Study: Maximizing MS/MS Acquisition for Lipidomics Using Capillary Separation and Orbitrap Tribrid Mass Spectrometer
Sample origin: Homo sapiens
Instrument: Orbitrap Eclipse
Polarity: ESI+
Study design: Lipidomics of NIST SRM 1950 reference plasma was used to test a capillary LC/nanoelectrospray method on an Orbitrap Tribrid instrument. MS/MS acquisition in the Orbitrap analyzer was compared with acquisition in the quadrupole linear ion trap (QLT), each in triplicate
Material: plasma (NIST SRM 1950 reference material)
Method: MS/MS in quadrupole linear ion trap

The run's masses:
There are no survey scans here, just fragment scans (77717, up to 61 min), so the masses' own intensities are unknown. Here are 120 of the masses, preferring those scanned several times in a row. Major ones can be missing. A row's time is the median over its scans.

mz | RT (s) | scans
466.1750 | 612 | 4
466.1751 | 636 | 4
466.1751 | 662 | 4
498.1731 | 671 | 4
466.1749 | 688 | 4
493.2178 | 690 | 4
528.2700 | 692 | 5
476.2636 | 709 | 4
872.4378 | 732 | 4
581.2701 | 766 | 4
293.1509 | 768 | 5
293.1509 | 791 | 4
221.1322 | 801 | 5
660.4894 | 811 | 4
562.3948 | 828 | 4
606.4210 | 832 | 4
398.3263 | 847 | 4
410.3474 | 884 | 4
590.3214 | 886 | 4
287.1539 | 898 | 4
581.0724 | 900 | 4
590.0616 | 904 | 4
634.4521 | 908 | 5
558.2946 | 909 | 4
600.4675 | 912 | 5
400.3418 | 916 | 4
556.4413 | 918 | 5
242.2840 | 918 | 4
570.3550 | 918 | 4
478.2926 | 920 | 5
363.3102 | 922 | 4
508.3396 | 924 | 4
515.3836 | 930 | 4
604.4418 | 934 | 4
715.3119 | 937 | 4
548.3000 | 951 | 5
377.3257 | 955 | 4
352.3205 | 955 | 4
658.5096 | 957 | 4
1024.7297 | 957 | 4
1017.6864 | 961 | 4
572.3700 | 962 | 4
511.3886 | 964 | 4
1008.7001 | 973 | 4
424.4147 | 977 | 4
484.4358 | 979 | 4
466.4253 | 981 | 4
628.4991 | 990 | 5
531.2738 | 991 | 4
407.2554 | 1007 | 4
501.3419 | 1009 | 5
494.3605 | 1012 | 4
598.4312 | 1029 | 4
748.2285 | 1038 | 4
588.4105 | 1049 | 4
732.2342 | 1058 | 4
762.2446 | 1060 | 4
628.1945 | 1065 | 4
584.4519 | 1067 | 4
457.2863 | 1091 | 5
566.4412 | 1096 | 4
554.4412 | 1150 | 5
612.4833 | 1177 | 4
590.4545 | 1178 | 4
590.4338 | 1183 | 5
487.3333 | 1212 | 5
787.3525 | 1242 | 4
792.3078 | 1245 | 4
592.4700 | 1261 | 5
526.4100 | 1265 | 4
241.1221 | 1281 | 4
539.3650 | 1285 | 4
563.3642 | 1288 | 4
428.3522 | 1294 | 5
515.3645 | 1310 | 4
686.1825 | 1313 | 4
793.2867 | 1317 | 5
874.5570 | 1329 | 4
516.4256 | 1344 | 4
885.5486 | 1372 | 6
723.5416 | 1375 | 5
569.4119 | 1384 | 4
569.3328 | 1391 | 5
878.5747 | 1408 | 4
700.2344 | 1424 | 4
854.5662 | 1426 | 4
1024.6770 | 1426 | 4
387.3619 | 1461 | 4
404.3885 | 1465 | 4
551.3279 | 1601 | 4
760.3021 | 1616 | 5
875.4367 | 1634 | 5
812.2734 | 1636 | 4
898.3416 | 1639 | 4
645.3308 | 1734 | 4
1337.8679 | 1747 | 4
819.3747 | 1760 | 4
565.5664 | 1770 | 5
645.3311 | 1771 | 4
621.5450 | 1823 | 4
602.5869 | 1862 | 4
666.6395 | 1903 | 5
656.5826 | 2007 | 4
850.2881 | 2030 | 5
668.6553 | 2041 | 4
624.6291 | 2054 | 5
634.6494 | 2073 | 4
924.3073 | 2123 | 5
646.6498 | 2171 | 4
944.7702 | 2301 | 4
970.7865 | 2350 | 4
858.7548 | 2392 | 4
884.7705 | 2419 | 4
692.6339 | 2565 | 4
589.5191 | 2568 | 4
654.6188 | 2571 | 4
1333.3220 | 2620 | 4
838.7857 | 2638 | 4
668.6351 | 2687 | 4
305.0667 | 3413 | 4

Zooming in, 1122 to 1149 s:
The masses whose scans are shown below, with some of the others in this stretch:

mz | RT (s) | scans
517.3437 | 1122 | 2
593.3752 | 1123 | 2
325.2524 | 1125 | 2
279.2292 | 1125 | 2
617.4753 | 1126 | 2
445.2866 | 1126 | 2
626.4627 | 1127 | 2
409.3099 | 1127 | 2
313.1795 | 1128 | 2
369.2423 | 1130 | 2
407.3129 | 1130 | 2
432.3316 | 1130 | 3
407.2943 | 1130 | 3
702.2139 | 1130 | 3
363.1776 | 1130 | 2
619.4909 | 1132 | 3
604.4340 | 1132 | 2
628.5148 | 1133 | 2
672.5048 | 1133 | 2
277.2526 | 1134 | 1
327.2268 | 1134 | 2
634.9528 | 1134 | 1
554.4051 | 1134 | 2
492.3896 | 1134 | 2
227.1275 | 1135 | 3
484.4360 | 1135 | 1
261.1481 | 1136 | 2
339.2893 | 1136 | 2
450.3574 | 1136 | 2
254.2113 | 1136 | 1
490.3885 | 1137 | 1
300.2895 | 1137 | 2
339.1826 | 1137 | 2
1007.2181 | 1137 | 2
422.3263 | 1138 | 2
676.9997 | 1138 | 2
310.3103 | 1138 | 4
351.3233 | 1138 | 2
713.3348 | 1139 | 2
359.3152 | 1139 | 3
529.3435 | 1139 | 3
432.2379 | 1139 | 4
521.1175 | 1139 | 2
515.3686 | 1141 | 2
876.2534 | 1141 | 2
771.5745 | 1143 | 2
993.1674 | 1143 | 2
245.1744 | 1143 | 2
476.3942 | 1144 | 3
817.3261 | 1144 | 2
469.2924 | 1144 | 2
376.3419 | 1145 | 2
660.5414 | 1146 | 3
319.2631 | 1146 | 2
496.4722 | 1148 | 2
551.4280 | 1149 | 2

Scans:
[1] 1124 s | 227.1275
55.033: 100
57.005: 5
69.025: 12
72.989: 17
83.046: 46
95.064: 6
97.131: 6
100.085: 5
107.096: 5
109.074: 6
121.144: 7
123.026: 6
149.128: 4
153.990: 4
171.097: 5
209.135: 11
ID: Composition C12H19O4+; not identified further. This scan alone may not settle the call. Much of the strong signal is not assigned to this ion.

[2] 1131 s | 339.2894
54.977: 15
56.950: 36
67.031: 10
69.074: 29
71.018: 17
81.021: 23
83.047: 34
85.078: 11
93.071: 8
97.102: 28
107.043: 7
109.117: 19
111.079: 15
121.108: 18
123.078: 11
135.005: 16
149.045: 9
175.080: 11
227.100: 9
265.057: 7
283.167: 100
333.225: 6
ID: Best ion formula, uncertain: C21H39O3+. This ion alone may not settle the call. Much of the strong signal is not assigned to this ion.

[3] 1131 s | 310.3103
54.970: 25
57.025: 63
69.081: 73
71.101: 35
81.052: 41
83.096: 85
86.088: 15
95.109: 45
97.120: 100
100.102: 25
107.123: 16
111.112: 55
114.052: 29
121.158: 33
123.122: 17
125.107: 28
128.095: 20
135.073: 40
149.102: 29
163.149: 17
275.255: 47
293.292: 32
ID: Best ion formula, uncertain: C20H40NO+. This scan alone may not settle the call. Much of the strong signal is not assigned to this ion.

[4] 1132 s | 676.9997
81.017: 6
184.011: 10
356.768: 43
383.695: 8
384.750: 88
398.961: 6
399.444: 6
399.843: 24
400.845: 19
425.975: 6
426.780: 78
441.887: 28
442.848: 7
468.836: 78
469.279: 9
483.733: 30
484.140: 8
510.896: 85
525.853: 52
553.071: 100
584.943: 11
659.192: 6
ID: Likely inorganic or metal-containing ion. (p = 0.65)

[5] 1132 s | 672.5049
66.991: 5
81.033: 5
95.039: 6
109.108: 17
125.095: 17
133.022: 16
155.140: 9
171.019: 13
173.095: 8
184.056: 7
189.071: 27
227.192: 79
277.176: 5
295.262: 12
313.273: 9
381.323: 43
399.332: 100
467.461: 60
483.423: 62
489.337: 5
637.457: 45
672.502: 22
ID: Composition C37H70NO9+; not identified further. This scan alone may not settle the call.

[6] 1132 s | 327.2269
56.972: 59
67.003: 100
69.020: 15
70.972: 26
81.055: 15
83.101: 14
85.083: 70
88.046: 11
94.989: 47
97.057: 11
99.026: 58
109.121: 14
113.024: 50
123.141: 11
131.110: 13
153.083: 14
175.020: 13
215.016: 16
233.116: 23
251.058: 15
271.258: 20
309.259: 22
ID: No confident match or formula.

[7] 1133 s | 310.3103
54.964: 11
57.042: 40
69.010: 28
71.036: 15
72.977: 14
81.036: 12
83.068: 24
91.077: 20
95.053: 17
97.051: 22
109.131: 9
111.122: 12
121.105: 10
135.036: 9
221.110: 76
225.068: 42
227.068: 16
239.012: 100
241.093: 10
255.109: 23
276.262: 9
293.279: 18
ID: Best ion formula, uncertain: C20H40NO+. Much of the strong signal is not assigned to this ion.

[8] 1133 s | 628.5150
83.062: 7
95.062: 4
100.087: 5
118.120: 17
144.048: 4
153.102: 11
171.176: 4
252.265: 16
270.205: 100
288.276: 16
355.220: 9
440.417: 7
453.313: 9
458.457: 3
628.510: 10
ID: Best ion formula, uncertain: C36H70NO7+. (p = 0.57).
Annotated peaks: m/z 270.205 C15H28NO3+; m/z 628.510 C36H70NO7+ (precursor)

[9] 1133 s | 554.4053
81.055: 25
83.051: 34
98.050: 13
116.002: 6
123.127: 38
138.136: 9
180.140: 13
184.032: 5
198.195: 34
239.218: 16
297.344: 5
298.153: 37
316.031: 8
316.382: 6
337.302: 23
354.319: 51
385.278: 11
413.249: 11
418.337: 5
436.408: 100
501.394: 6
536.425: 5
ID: Best ion formula, uncertain: C31H56NO7+. This scan alone may not settle the call.

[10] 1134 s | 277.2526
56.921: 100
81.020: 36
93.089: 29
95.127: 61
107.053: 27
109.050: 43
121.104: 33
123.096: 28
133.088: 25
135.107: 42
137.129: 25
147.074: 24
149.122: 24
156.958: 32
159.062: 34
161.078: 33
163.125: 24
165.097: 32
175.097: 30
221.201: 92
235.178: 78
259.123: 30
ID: Best ion formula, uncertain: C19H33O+. Much of the strong signal is not assigned to this ion.

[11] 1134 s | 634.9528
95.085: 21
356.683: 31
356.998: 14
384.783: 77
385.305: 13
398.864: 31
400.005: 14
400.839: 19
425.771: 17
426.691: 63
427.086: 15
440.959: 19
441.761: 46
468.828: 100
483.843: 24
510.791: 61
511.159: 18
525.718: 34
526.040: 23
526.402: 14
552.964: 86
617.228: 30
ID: Likely inorganic or metal-containing ion. (p = 0.65)

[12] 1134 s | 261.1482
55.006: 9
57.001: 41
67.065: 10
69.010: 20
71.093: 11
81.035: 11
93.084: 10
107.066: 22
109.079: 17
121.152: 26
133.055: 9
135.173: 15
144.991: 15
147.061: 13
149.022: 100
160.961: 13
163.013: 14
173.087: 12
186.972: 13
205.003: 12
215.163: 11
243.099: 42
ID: Best ion formula, uncertain: C16H21O3+. This ion alone may not settle the call.

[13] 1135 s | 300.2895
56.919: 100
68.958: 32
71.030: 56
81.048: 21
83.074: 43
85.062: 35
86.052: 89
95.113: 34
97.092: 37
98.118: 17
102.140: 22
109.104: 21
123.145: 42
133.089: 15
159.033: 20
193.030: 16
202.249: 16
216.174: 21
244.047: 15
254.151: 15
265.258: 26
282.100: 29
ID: Best ion formula, uncertain: C18H38NO2+. Much of the strong signal is not assigned to this ion.

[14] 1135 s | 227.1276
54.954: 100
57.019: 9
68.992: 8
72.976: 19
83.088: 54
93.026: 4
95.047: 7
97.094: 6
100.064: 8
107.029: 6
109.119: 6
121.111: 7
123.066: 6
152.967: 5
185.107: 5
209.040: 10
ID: Composition C12H19O4+; not identified further. This scan alone may not settle the call. Much of the strong signal is not assigned to this ion.

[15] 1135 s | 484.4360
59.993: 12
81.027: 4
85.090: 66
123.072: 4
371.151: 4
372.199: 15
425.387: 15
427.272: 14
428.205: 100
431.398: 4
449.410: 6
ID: Best ion formula, uncertain: C29H58NO4+.

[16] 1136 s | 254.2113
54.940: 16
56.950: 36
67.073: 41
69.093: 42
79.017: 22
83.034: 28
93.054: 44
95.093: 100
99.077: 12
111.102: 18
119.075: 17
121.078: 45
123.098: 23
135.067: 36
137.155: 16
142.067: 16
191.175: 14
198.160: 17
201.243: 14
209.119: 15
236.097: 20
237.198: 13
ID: Best ion formula, uncertain: C15H28NO2+. Much of the strong signal is not assigned to this ion.

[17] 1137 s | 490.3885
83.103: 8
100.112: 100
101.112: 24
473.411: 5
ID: Best ion formula, uncertain: C30H52NO4+. (p = 0.64).
Annotated peaks: m/z 100.112 C6H14N+

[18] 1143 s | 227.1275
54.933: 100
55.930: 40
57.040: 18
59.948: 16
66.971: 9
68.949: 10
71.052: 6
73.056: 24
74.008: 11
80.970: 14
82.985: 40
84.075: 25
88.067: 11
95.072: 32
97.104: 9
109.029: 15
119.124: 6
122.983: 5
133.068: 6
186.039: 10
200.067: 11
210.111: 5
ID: Composition C12H19O4+; not identified further. This scan alone may not settle the call. Much of the strong signal is not assigned to this ion.

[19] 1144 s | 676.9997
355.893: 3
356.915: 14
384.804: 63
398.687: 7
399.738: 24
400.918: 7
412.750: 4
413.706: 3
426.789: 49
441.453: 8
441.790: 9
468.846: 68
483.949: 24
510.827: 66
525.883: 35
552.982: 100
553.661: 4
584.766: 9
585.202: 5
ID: Likely inorganic or metal-containing ion. (p = 0.65)

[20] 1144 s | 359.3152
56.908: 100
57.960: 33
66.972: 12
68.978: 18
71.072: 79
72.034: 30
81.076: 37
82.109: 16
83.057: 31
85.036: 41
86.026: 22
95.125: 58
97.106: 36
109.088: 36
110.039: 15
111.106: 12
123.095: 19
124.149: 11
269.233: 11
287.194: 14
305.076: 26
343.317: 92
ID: Composition C21H43O4+; not identified further. This scan alone may not settle the call. Much of the strong signal is not assigned to this ion.

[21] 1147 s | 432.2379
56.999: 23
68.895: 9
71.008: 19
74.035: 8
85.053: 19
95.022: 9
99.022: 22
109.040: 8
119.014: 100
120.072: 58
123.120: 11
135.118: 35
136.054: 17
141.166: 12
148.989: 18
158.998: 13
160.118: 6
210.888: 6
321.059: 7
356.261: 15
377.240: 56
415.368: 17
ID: Best ion formula, uncertain: C24H34NO6+. Much of the strong signal is not assigned to this ion.

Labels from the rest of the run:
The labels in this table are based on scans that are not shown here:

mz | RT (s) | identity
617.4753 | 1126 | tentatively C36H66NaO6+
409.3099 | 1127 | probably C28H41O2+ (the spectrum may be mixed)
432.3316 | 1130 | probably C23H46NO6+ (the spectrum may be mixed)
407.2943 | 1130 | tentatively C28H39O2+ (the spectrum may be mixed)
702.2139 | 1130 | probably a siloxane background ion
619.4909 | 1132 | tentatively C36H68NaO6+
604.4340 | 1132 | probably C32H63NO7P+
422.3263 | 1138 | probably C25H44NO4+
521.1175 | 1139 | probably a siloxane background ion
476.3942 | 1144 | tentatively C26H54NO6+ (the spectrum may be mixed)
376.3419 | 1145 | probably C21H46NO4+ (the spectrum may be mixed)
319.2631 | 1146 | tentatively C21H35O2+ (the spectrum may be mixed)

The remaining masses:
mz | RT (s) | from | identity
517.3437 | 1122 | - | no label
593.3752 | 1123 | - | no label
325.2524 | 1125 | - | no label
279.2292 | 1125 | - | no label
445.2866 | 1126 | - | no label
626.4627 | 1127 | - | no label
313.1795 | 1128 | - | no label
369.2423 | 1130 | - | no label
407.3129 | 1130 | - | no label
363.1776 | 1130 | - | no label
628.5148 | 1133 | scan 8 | tentatively C36H70NO7+
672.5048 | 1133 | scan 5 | probably C37H70NO9+
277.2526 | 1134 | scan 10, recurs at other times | tentatively C19H33O+ (the spectrum may be mixed) (perhaps background, or a peak's tail)
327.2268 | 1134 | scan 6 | no label
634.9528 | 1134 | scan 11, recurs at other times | probably an inorganic or metal-containing ion (perhaps background, or a peak's tail)
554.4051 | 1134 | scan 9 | tentatively C31H56NO7+
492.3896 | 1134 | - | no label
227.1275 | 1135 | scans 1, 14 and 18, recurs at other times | probably C12H19O4+ (the spectrum may be mixed) (perhaps background, or a peak's tail)
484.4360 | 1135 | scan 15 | tentatively C29H58NO4+
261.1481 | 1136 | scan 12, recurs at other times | tentatively C16H21O3+ (perhaps background, or a peak's tail)
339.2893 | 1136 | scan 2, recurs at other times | tentatively C21H39O3+ (the spectrum may be mixed) (perhaps background, or a peak's tail)
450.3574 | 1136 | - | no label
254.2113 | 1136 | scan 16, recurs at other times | tentatively C15H28NO2+ (the spectrum may be mixed) (perhaps background, or a peak's tail)
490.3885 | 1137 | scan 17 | tentatively C30H52NO4+
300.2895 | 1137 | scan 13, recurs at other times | tentatively C18H38NO2+ (the spectrum may be mixed) (perhaps background, or a peak's tail)
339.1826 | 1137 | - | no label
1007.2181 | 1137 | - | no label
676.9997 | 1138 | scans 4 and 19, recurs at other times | probably an inorganic or metal-containing ion (perhaps background, or a peak's tail)
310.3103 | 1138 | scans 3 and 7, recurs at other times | tentatively C20H40NO+ (the spectrum may be mixed) (perhaps background, or a peak's tail)
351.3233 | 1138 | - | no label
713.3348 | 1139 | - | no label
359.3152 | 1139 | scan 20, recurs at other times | probably C21H43O4+ (the spectrum may be mixed) (perhaps background, or a peak's tail)
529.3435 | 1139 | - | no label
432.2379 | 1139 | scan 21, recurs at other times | tentatively C24H34NO6+ (the spectrum may be mixed) (perhaps background, or a peak's tail)
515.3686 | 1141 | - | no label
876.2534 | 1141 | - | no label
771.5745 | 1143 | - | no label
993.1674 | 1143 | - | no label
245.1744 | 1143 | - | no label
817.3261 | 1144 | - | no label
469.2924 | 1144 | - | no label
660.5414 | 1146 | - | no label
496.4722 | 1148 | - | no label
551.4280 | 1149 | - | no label